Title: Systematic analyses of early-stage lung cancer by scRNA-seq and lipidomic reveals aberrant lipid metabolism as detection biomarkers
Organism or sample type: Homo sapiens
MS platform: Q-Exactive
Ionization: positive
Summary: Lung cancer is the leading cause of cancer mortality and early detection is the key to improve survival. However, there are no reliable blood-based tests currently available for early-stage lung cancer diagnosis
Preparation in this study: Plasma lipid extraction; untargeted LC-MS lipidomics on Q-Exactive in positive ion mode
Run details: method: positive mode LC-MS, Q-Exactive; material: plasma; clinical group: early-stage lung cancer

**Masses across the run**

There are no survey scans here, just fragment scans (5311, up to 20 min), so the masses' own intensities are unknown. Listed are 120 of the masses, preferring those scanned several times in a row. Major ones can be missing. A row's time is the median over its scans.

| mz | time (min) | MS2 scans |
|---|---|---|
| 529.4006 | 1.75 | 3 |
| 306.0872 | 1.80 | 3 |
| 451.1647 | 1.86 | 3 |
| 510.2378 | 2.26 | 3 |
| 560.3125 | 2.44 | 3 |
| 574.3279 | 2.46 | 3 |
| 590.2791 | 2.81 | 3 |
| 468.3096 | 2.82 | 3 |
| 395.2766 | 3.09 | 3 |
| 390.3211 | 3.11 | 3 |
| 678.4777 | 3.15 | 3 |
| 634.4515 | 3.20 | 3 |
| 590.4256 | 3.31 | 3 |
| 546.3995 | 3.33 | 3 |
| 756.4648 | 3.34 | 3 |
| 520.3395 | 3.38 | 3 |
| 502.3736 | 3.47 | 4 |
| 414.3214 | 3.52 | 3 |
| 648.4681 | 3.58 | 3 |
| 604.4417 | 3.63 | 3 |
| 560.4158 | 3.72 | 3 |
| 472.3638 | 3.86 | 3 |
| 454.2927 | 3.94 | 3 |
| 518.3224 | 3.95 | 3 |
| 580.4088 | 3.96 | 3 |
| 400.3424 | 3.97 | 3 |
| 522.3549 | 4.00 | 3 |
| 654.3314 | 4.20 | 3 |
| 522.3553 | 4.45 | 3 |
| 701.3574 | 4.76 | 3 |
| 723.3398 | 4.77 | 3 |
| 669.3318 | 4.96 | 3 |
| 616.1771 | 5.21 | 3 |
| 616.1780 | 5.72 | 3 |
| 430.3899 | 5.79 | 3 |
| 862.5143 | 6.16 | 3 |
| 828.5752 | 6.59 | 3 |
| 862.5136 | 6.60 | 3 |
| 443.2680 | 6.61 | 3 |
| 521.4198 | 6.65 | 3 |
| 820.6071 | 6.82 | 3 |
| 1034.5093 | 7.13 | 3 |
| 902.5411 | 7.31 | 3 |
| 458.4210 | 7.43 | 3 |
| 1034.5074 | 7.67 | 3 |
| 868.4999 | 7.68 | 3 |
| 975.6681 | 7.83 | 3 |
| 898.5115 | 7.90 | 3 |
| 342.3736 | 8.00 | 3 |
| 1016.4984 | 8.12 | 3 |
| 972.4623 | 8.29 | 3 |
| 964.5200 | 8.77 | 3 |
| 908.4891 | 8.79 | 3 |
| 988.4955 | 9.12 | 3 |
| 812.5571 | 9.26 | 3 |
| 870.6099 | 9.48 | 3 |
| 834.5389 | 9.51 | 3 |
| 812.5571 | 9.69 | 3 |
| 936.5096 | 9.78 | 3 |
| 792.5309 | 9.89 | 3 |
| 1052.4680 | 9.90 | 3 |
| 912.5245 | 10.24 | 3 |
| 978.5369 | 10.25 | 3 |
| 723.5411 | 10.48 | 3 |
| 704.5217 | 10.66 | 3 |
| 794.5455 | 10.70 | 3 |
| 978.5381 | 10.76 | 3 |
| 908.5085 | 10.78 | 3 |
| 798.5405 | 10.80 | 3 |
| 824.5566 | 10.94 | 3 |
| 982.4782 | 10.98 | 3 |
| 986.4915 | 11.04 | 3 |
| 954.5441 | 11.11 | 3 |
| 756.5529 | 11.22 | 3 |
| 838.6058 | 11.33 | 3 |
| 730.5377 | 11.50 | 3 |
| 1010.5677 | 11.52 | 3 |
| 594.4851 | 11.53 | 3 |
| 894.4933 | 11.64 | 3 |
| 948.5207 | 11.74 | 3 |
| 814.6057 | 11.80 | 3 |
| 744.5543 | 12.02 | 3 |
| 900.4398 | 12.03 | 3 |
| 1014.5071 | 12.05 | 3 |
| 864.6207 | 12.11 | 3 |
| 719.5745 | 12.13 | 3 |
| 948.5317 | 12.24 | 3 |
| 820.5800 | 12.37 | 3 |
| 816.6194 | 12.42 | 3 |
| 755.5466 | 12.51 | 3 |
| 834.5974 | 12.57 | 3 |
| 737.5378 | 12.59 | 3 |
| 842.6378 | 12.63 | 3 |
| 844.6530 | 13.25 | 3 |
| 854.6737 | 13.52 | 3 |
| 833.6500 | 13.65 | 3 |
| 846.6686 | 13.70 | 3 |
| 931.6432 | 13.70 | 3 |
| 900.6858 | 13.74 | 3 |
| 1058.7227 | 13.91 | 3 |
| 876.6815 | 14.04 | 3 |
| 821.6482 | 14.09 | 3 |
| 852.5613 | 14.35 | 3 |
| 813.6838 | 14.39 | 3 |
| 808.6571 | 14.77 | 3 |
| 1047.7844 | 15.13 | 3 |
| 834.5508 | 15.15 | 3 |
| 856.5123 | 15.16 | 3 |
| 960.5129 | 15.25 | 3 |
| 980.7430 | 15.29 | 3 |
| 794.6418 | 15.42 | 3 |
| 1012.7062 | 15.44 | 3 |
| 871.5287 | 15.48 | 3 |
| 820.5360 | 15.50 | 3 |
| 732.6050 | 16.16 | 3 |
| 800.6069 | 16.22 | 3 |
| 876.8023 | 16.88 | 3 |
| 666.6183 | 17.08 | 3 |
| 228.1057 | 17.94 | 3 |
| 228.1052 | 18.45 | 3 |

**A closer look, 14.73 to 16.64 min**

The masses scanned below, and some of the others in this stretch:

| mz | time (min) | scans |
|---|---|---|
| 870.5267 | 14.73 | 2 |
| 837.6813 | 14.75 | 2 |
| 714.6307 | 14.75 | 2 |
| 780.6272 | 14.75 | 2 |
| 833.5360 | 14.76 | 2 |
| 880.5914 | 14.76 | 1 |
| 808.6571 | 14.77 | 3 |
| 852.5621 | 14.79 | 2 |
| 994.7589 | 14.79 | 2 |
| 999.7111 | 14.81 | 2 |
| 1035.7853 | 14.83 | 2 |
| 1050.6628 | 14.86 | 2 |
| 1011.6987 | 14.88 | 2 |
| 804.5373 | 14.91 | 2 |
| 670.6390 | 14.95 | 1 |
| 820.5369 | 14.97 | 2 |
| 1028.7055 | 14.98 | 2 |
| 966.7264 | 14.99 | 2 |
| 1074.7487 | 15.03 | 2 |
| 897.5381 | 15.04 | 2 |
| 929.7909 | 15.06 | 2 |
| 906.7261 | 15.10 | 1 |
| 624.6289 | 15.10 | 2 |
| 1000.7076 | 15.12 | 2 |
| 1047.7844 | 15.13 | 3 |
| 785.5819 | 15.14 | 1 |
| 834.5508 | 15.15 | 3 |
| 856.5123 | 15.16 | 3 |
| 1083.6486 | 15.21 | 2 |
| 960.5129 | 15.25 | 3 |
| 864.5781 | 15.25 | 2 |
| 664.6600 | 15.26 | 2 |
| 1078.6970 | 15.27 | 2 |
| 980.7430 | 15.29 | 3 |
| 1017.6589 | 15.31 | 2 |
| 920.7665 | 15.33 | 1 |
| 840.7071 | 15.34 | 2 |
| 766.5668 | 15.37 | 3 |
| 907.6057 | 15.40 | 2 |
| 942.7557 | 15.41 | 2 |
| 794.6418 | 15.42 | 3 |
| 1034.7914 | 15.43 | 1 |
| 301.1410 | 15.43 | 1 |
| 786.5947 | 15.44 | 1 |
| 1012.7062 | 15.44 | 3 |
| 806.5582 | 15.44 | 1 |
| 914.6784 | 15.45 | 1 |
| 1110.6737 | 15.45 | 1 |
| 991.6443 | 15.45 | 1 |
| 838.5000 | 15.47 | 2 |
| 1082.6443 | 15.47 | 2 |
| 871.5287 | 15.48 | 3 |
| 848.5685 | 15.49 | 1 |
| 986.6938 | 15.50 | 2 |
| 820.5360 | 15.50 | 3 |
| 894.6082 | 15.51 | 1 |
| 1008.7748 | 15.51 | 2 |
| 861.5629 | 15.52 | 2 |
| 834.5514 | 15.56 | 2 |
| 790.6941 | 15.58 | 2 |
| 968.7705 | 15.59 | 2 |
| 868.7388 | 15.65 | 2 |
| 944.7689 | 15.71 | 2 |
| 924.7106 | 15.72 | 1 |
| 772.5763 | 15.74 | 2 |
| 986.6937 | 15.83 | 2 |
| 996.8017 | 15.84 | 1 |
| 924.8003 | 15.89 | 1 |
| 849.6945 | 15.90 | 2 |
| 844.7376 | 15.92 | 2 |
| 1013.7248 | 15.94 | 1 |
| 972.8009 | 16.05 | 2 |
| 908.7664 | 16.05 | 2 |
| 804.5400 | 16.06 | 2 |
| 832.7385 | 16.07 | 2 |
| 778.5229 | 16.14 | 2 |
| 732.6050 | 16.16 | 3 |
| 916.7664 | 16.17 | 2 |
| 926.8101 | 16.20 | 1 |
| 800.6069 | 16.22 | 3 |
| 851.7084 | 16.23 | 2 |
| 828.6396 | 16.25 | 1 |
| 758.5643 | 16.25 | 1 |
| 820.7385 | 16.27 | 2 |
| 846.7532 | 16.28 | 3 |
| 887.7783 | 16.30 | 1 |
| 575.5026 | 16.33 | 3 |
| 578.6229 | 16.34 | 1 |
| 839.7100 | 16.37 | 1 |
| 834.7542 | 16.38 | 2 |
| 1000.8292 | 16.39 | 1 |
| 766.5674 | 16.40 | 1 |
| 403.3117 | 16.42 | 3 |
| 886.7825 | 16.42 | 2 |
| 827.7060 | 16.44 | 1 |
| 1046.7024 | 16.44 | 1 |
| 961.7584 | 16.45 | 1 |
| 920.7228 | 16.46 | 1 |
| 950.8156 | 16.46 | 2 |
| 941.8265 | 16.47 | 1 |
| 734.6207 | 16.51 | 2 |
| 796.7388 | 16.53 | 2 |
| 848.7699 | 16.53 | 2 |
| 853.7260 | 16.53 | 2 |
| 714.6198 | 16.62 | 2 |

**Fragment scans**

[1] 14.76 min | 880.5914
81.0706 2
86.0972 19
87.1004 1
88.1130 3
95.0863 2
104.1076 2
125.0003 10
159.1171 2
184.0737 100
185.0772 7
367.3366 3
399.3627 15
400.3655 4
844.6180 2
Best ion formula, uncertain: C52H83NO8P+.
Peak formulas, by exact mass:
- 86.0972: C5H12N+
- 125.0003: C2H6O4P+
- 399.3627: C28H47O+

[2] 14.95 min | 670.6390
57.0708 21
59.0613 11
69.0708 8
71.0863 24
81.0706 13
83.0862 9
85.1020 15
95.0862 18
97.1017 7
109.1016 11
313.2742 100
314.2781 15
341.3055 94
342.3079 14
Low-mass fragments fit 109.1016 C8H13+, 97.1017 C7H13+, 95.0862 C7H11+, 85.1020 C6H13+, 83.0862 C6H11+, 81.0706 C6H9+, 71.0863 C5H11+, 69.0708 C5H9+, 59.0613 C2H7N2+, 57.0708 C4H9+. Tentative formulas, best first: C41H84NO5+ 0.22.

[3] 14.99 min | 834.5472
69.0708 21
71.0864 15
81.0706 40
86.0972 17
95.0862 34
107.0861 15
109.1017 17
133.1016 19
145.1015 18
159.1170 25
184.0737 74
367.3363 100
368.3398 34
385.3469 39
Low-mass fragments fit 145.1015 C11H13+, 133.1016 C10H13+, 109.1017 C8H13+, 107.0861 C8H11+, 95.0862 C7H11+, 86.0972 C5H12N+, 81.0706 C6H9+, 71.0864 C5H11+, 69.0708 C5H9+.

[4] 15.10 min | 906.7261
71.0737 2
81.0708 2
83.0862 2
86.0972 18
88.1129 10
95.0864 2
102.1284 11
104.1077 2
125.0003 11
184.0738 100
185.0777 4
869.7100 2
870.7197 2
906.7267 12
Ion C54H101NO7P+, likely [M+H]+ of C54H100NO7P; structure open.
Peak formulas, by exact mass:
- 86.0972: C5H12N+
- 88.1129: C5H14N+
- 102.1284: C6H16N+
- 125.0003: C2H6O4P+
- 906.7267: C54H101NO7P+ (precursor)

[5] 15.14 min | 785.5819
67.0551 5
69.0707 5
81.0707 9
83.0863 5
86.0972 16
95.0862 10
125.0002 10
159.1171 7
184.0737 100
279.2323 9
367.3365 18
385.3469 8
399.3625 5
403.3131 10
Low-mass fragments fit 159.1171 C12H15+, 95.0862 C7H11+, 86.0972 C5H12N+, 81.0707 C6H9+, 69.0707 C5H9+.

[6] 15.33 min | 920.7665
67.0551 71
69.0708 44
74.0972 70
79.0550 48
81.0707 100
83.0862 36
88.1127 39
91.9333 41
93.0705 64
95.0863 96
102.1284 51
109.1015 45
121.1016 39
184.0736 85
Low-mass fragments fit 121.1016 C9H13+, 109.1015 C8H13+, 102.1284 C6H16N+, 95.0863 C7H11+, 93.0705 C7H9+, 88.1127 C5H14N+, 83.0862 C6H11+, 81.0707 C6H9+, 79.0550 C6H7+, 74.0972 C4H12N+, 69.0708 C5H9+, 67.0551 C5H7+.

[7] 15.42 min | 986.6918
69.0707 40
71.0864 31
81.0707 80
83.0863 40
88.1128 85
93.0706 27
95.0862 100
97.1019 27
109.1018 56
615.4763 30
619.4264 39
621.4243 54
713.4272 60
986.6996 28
Low-mass fragments fit 109.1018 C8H13+, 97.1019 C7H13+, 95.0862 C7H11+, 93.0706 C7H9+, 88.1128 C5H14N+, 83.0863 C6H11+, 81.0707 C6H9+, 71.0864 C5H11+, 69.0707 C5H9+.

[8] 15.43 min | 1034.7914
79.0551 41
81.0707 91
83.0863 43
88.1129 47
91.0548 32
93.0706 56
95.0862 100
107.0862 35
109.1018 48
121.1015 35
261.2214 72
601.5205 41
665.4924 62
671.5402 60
Low-mass fragments fit 121.1015 C9H13+, 109.1018 C8H13+, 107.0862 C8H11+, 95.0862 C7H11+, 93.0706 C7H9+, 91.0548 C7H7+, 88.1129 C5H14N+, 83.0863 C6H11+, 81.0707 C6H9+, 79.0551 C6H7+. Commonly read as 91.0548 (benzyl or tropylium), though other structures fit.

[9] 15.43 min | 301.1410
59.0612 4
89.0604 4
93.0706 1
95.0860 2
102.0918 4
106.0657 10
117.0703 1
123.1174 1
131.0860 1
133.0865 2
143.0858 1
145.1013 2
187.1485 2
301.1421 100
Best ion formula, uncertain: C16H22NaO4+. A better scan would help confirm this.

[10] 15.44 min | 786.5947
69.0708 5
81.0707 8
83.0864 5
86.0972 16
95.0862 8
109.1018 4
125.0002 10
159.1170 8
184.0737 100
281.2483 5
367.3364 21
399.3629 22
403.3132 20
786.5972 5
Low-mass fragments fit 95.0862 C7H11+, 86.0972 C5H12N+, 81.0707 C6H9+, 69.0708 C5H9+. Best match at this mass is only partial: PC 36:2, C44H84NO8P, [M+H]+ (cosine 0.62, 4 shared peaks).

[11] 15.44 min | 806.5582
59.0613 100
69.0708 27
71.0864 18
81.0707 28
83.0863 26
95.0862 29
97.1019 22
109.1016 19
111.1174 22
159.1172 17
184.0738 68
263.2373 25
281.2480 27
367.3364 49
Low-mass fragments fit 159.1172 C12H15+, 111.1174 C8H15+, 109.1016 C8H13+, 97.1019 C7H13+, 95.0862 C7H11+, 83.0863 C6H11+, 81.0707 C6H9+, 71.0864 C5H11+, 69.0708 C5H9+, 59.0613 C2H7N2+.

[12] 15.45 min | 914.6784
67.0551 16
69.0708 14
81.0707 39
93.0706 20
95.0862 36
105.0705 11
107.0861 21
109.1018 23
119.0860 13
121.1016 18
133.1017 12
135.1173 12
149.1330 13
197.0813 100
Low-mass fragments fit 149.1330 C11H17+, 135.1173 C10H15+, 133.1017 C10H13+, 121.1016 C9H13+, 119.0860 C9H11+, 109.1018 C8H13+, 107.0861 C8H11+, 105.0705 C8H9+, 95.0862 C7H11+, 93.0706 C7H9+, 81.0707 C6H9+, 69.0708 C5H9+, 67.0551 C5H7+.

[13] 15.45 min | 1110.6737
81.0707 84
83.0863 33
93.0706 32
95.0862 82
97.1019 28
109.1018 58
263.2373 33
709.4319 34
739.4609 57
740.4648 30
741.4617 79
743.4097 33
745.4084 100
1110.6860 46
Low-mass fragments fit 109.1018 C8H13+, 97.1019 C7H13+, 95.0862 C7H11+, 93.0706 C7H9+, 83.0863 C6H11+, 81.0707 C6H9+.

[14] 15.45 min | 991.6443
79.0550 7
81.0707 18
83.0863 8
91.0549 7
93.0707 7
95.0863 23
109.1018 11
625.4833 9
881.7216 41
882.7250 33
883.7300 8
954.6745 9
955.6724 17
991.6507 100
Precursor loses HCl to 955.6724. Low-mass fragments fit 109.1018 C8H13+, 95.0863 C7H11+, 93.0707 C7H9+, 91.0549 C7H7+, 83.0863 C6H11+, 81.0707 C6H9+, 79.0550 C6H7+. Commonly read as 91.0549 (benzyl or tropylium), though other structures fit.

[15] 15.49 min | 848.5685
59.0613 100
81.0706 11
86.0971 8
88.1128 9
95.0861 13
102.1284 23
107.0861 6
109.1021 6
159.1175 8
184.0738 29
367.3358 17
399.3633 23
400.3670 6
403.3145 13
Low-mass fragments fit 159.1175 C12H15+, 109.1021 C8H13+, 107.0861 C8H11+, 102.1284 C6H16N+, 95.0861 C7H11+, 88.1128 C5H14N+, 86.0971 C5H12N+, 81.0706 C6H9+, 59.0613 C2H7N2+.

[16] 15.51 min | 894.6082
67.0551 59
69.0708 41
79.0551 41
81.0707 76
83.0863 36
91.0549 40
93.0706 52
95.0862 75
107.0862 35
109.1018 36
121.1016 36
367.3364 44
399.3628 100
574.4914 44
Low-mass fragments fit 121.1016 C9H13+, 109.1018 C8H13+, 107.0862 C8H11+, 95.0862 C7H11+, 93.0706 C7H9+, 91.0549 C7H7+, 83.0863 C6H11+, 81.0707 C6H9+, 79.0551 C6H7+, 69.0708 C5H9+, 67.0551 C5H7+. Commonly read as 91.0549 (benzyl or tropylium), though other structures fit.

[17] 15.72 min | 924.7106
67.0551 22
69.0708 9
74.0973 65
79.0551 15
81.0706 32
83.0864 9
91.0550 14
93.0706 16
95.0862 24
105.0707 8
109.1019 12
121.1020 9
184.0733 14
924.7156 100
Low-mass fragments fit 121.1020 C9H13+, 109.1019 C8H13+, 105.0707 C8H9+, 95.0862 C7H11+, 93.0706 C7H9+, 91.0550 C7H7+, 83.0864 C6H11+, 81.0706 C6H9+, 79.0551 C6H7+, 74.0973 C4H12N+, 69.0708 C5H9+, 67.0551 C5H7+. Commonly read as 91.0550 (benzyl or tropylium), though other structures fit.

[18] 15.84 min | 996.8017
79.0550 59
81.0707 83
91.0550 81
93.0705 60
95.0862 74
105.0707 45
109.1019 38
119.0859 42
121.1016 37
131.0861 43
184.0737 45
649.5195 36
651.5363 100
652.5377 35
Precursor ion composition C65H106NO6+; no structure assigned.
Peak formulas, by exact mass:
- 79.0550: C6H7+
- 81.0707: C6H9+
- 91.0550: C7H7+
- 93.0705: C7H9+
- 95.0862: C7H11+
- 105.0707: C8H9+
- 109.1019: C8H13+
- 119.0859: C9H11+
- 121.1016: C9H13+
- 131.0861: C10H11+
- 649.5195: C43H69O4+
- 651.5363: C43H71O4+

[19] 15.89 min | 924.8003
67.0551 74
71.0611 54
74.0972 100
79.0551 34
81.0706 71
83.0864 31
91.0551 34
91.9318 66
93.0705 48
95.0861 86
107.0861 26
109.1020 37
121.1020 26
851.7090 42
Best ion formula, uncertain: C57H107NNaO6+. Another ion of the same compound would help confirm this.
Peak formulas, by exact mass:
- 67.0551: C5H7+
- 74.0972: C4H12N+
- 79.0551: C6H7+
- 81.0706: C6H9+
- 83.0864: C6H11+
- 91.0551: C7H7+
- 93.0705: C7H9+
- 95.0861: C7H11+
- 107.0861: C8H11+
- 109.1020: C8H13+
- 121.1020: C9H13+
- 851.7090: C53H96NaO6+ (C4H11N lost)

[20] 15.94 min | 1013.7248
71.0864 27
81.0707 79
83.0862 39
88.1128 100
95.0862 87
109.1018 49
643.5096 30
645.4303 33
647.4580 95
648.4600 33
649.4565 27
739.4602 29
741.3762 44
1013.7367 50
Low-mass fragments fit 109.1018 C8H13+, 95.0862 C7H11+, 88.1128 C5H14N+, 83.0862 C6H11+, 81.0707 C6H9+, 71.0864 C5H11+.

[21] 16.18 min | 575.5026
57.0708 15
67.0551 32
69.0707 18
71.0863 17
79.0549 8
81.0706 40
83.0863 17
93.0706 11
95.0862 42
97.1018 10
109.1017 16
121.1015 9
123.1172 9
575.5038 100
Best ion formula, uncertain: C37H67O4+. The call may need more than this one scan.
Peak formulas, by exact mass:
- 57.0708: C4H9+
- 67.0551: C5H7+
- 69.0707: C5H9+
- 71.0863: C5H11+
- 79.0549: C6H7+
- 81.0706: C6H9+
- 83.0863: C6H11+
- 93.0706: C7H9+
- 95.0862: C7H11+
- 97.1018: C7H13+
- 109.1017: C8H13+
- 121.1015: C9H13+
- 123.1172: C9H15+
- 575.5038: C37H67O4+ (precursor)

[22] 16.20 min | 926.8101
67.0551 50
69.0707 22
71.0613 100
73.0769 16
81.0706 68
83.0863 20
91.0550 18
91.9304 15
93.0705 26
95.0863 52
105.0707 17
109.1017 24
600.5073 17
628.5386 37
Best ion formula, uncertain: C59H108NO6+.
Peak formulas, by exact mass:
- 67.0551: C5H7+
- 69.0707: C5H9+
- 81.0706: C6H9+
- 83.0863: C6H11+
- 91.0550: C7H7+
- 93.0705: C7H9+
- 95.0863: C7H11+
- 105.0707: C8H9+
- 109.1017: C8H13+

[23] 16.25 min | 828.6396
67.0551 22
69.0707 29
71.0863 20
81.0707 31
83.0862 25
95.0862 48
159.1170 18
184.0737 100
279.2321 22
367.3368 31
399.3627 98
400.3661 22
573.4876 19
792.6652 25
Precursor loses HCl to 792.6652. Low-mass fragments fit 95.0862 C7H11+, 83.0862 C6H11+, 81.0707 C6H9+, 71.0863 C5H11+, 69.0707 C5H9+, 67.0551 C5H7+.

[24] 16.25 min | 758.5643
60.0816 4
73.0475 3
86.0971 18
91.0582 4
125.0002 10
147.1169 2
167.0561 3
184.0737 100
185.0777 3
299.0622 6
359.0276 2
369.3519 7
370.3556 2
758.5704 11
Lipid PC 34:2 (C42H80NO8P, [M+H]+); chains and positions are not fixed.
Peak formulas, by exact mass:
- 86.0971: C5H12N+
- 125.0002: C2H6O4P+
- 369.3519: C27H45+
- 758.5704: C42H81NO8P+ (precursor)

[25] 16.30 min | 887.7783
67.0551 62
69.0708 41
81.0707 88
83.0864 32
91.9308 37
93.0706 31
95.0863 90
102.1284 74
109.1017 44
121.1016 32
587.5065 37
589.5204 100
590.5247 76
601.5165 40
The ion is C55H103N2O6+. Another ion of the same compound would help confirm this.
Peak formulas, by exact mass:
- 67.0551: C5H7+
- 69.0708: C5H9+
- 81.0707: C6H9+
- 83.0864: C6H11+
- 93.0706: C7H9+
- 95.0863: C7H11+
- 102.1284: C6H16N+
- 109.1017: C8H13+
- 121.1016: C9H13+
- 601.5165: C34H69N2O6+

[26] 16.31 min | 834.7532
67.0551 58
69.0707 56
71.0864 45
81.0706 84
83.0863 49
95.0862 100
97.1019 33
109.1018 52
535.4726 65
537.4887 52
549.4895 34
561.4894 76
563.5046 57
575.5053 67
triacylglycerol; TG 49:2; C52H96O6; [M+NH4]+.
Peak formulas, by exact mass:
- 67.0551: C5H7+
- 69.0707: C5H9+
- 71.0864: C5H11+
- 81.0706: C6H9+
- 83.0863: C6H11+
- 95.0862: C7H11+
- 97.1019: C7H13+
- 109.1018: C8H13+
- 535.4726: C34H63O4+
- 537.4887: C34H65O4+
- 549.4895: C35H65O4+
- 561.4894: C36H65O4+
- 563.5046: C36H67O4+
- 575.5053: C37H67O4+

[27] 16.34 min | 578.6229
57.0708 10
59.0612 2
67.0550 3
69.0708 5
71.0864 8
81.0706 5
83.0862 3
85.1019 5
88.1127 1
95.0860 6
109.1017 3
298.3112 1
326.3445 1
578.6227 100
The ion is C39H80NO+.
Peak formulas, by exact mass:
- 57.0708: C4H9+
- 67.0550: C5H7+
- 69.0708: C5H9+
- 71.0864: C5H11+
- 81.0706: C6H9+
- 83.0862: C6H11+
- 85.1019: C6H13+
- 88.1127: C5H14N+
- 95.0860: C7H11+
- 109.1017: C8H13+
- 298.3112: C19H40NO+
- 326.3445: C21H44NO+
- 578.6227: C39H80NO+ (precursor)

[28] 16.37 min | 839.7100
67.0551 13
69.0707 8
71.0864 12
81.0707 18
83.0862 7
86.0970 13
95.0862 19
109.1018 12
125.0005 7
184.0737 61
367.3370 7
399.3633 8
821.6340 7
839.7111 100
Comes out with scan 26, and the two masses fit one molecule, C52H96O6, as [M+NH4]+ there and [M+Na]+ here. From this scan alone: Low-mass fragments fit 109.1018 C8H13+, 95.0862 C7H11+, 86.0970 C5H12N+, 83.0862 C6H11+, 81.0707 C6H9+, 71.0864 C5H11+, 69.0707 C5H9+, 67.0551 C5H7+.

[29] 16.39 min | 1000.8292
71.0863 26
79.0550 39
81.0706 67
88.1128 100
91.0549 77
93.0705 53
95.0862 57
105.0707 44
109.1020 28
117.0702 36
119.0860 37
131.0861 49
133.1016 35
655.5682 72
Best ion formula, uncertain: C65H110NO6+.
Peak formulas, by exact mass:
- 71.0863: C5H11+
- 79.0550: C6H7+
- 81.0706: C6H9+
- 91.0549: C7H7+
- 93.0705: C7H9+
- 95.0862: C7H11+
- 105.0707: C8H9+
- 109.1020: C8H13+
- 117.0702: C9H9+
- 119.0860: C9H11+
- 131.0861: C10H11+
- 133.1016: C10H13+
- 655.5682: C43H75O4+

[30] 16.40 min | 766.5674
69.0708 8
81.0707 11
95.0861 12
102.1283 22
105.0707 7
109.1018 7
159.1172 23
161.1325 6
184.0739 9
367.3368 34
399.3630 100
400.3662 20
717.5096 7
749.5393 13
Low-mass fragments fit 159.1172 C12H15+, 109.1018 C8H13+, 105.0707 C8H9+, 102.1283 C6H16N+, 95.0861 C7H11+, 81.0707 C6H9+, 69.0708 C5H9+.

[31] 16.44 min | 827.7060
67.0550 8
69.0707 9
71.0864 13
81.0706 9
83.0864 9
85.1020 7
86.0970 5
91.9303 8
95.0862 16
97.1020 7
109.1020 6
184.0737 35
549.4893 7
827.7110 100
Low-mass fragments fit 109.1020 C8H13+, 97.1020 C7H13+, 95.0862 C7H11+, 86.0970 C5H12N+, 85.1020 C6H13+, 83.0864 C6H11+, 81.0706 C6H9+, 71.0864 C5H11+, 69.0707 C5H9+, 67.0550 C5H7+.

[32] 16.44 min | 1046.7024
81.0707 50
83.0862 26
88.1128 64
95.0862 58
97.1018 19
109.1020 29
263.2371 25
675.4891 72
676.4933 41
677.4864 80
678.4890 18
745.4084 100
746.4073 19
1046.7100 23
Low-mass fragments fit 109.1020 C8H13+, 97.1018 C7H13+, 95.0862 C7H11+, 88.1128 C5H14N+, 83.0862 C6H11+, 81.0707 C6H9+.

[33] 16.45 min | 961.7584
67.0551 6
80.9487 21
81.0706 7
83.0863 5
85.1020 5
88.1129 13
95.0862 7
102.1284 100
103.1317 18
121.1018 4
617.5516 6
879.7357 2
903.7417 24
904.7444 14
Low-mass fragments fit 102.1284 C6H16N+, 95.0862 C7H11+, 88.1129 C5H14N+, 81.0706 C6H9+, 67.0551 C5H7+.

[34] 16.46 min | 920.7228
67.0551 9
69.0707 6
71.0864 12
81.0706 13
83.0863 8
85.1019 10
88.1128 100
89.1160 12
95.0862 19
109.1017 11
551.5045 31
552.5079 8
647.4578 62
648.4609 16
Low-mass fragments fit 109.1017 C8H13+, 95.0862 C7H11+, 88.1128 C5H14N+, 85.1019 C6H13+, 83.0863 C6H11+, 81.0706 C6H9+, 71.0864 C5H11+, 69.0707 C5H9+, 67.0551 C5H7+.

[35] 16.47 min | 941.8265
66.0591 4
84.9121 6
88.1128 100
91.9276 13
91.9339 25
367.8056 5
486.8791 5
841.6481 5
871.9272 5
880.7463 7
Best ion formula, uncertain: C59H109N2O6+. Another ion of the same compound would help confirm this.
Peak formulas, by exact mass:
- 88.1128: C5H14N+

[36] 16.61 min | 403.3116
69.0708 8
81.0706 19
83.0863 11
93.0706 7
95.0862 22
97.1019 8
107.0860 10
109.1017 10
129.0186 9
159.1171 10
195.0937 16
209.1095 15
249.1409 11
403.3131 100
Low-mass fragments fit 159.1171 C12H15+, 109.1017 C8H13+, 107.0860 C8H11+, 97.1019 C7H13+, 95.0862 C7H11+, 93.0706 C7H9+, 83.0863 C6H11+, 81.0706 C6H9+, 69.0708 C5H9+. Tentative formulas, best first: C28H39N2+ 0.45.

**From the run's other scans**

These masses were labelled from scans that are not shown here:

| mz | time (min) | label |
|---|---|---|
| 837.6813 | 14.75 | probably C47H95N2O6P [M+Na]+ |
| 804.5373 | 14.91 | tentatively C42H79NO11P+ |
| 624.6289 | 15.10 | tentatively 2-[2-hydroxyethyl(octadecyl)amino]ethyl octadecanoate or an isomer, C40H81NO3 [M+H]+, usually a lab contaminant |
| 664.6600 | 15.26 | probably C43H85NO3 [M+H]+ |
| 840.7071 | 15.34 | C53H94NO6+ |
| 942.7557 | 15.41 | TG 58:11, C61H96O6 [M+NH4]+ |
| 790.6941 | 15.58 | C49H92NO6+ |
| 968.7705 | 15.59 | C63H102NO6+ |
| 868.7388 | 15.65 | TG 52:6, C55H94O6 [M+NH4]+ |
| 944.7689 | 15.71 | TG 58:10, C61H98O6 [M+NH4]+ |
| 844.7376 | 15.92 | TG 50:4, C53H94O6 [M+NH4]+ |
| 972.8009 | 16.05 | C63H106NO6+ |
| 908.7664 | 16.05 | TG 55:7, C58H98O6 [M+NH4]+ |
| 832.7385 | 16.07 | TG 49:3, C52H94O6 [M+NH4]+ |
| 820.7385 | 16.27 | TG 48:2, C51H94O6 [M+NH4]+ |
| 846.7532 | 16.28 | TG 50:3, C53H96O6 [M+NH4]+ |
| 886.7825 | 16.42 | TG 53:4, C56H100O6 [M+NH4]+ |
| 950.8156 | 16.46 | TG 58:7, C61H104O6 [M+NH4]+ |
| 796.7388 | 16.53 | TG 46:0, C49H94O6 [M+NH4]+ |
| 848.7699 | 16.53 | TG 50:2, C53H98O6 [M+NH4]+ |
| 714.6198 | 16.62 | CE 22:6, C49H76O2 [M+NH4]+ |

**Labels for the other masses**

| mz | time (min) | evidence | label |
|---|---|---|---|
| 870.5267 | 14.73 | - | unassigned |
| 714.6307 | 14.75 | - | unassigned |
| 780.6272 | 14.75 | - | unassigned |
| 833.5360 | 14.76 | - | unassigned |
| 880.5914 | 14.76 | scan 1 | tentatively C52H83NO8P+ |
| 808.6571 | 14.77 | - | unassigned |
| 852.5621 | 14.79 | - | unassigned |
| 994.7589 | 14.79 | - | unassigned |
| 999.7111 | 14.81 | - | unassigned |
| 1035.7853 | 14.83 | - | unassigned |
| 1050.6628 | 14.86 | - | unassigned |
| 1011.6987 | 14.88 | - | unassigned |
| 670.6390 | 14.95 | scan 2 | unassigned |
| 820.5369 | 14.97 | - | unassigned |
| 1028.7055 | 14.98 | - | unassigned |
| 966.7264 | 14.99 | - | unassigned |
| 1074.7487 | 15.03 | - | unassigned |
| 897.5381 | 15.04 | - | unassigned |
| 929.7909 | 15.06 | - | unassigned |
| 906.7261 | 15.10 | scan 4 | probably C54H100NO7P [M+H]+ |
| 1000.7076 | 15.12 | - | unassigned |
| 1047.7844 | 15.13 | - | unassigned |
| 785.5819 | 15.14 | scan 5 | unassigned |
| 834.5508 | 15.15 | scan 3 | unassigned |
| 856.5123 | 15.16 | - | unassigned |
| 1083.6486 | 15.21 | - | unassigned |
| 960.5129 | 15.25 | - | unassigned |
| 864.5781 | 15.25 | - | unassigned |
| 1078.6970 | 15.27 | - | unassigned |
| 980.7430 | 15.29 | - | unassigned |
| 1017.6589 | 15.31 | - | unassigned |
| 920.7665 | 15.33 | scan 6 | unassigned |
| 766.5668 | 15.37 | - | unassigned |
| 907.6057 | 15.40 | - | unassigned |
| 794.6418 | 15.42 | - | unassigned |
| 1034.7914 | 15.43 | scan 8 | unassigned |
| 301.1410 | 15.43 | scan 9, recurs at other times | tentatively C16H22NaO4+ (perhaps background, or a peak's tail) |
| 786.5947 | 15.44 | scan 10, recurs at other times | unassigned (perhaps background, or a peak's tail) |
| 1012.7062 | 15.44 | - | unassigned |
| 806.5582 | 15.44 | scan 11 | unassigned |
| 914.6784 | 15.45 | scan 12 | unassigned |
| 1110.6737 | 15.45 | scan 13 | unassigned |
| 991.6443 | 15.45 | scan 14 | unassigned |
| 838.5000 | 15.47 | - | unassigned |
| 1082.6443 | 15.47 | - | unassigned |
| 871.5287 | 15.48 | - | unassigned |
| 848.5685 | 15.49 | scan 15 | unassigned |
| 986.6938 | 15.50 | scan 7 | unassigned |
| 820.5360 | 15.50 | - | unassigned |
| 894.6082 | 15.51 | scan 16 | unassigned |
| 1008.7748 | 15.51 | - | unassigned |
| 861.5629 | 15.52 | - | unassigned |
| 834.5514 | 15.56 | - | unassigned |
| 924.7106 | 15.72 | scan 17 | unassigned |
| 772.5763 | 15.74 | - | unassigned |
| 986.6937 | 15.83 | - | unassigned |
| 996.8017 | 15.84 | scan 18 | C65H106NO6+ |
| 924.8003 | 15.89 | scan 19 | tentatively C57H107NNaO6+ |
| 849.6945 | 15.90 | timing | probably [M+Na]+ of the molecule that gives 844.7376 (TG 50:4) |
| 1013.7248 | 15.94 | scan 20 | unassigned |
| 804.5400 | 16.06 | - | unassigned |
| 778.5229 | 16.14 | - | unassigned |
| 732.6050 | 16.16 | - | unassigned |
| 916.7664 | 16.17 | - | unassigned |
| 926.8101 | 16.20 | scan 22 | tentatively C59H108NO6+ |
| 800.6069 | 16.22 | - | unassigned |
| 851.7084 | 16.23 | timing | probably [M+Na]+ of the molecule that gives 846.7532 (TG 50:3) |
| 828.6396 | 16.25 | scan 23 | unassigned |
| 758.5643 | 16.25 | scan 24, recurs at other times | PC 34:2, C42H80NO8P [M+H]+ (perhaps background, or a peak's tail) |
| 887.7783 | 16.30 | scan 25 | probably C55H103N2O6+ |
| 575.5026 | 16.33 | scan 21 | tentatively C37H67O4+ |
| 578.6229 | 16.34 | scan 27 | C39H80NO+ |
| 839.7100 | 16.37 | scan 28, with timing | probably [M+Na]+ of the molecule that gives 834.7542 (TG 49:2) |
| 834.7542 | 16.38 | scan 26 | TG 49:2, C52H96O6 [M+NH4]+ |
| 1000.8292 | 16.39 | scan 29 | tentatively C65H110NO6+ |
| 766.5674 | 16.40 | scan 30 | unassigned |
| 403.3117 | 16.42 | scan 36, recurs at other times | unassigned (perhaps background, or a peak's tail) |
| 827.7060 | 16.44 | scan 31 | unassigned |
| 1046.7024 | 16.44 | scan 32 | unassigned |
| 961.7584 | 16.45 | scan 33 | unassigned |
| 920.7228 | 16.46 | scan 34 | unassigned |
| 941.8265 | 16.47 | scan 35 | tentatively C59H109N2O6+ |
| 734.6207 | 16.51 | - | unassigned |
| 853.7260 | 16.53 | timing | probably [M+Na]+ of the molecule that gives 848.7699 (TG 50:2) |

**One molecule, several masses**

- At 15.92 min, 2 masses probably come from one molecule, TG 50:4 (C53H94O6): 844.7376 [M+NH4]+ and 849.6945 [M+Na]+.
- At 16.28 min, 2 masses probably come from one molecule, TG 50:3 (C53H96O6): 846.7532 [M+NH4]+ and 851.7084 [M+Na]+.
- At 16.38 min, 2 masses probably come from one molecule, TG 49:2 (C52H96O6): 834.7542 [M+NH4]+ and 839.7100 [M+Na]+.
- At 16.53 min, 2 masses probably come from one molecule, TG 50:2 (C53H98O6): 848.7699 [M+NH4]+ and 853.7260 [M+Na]+.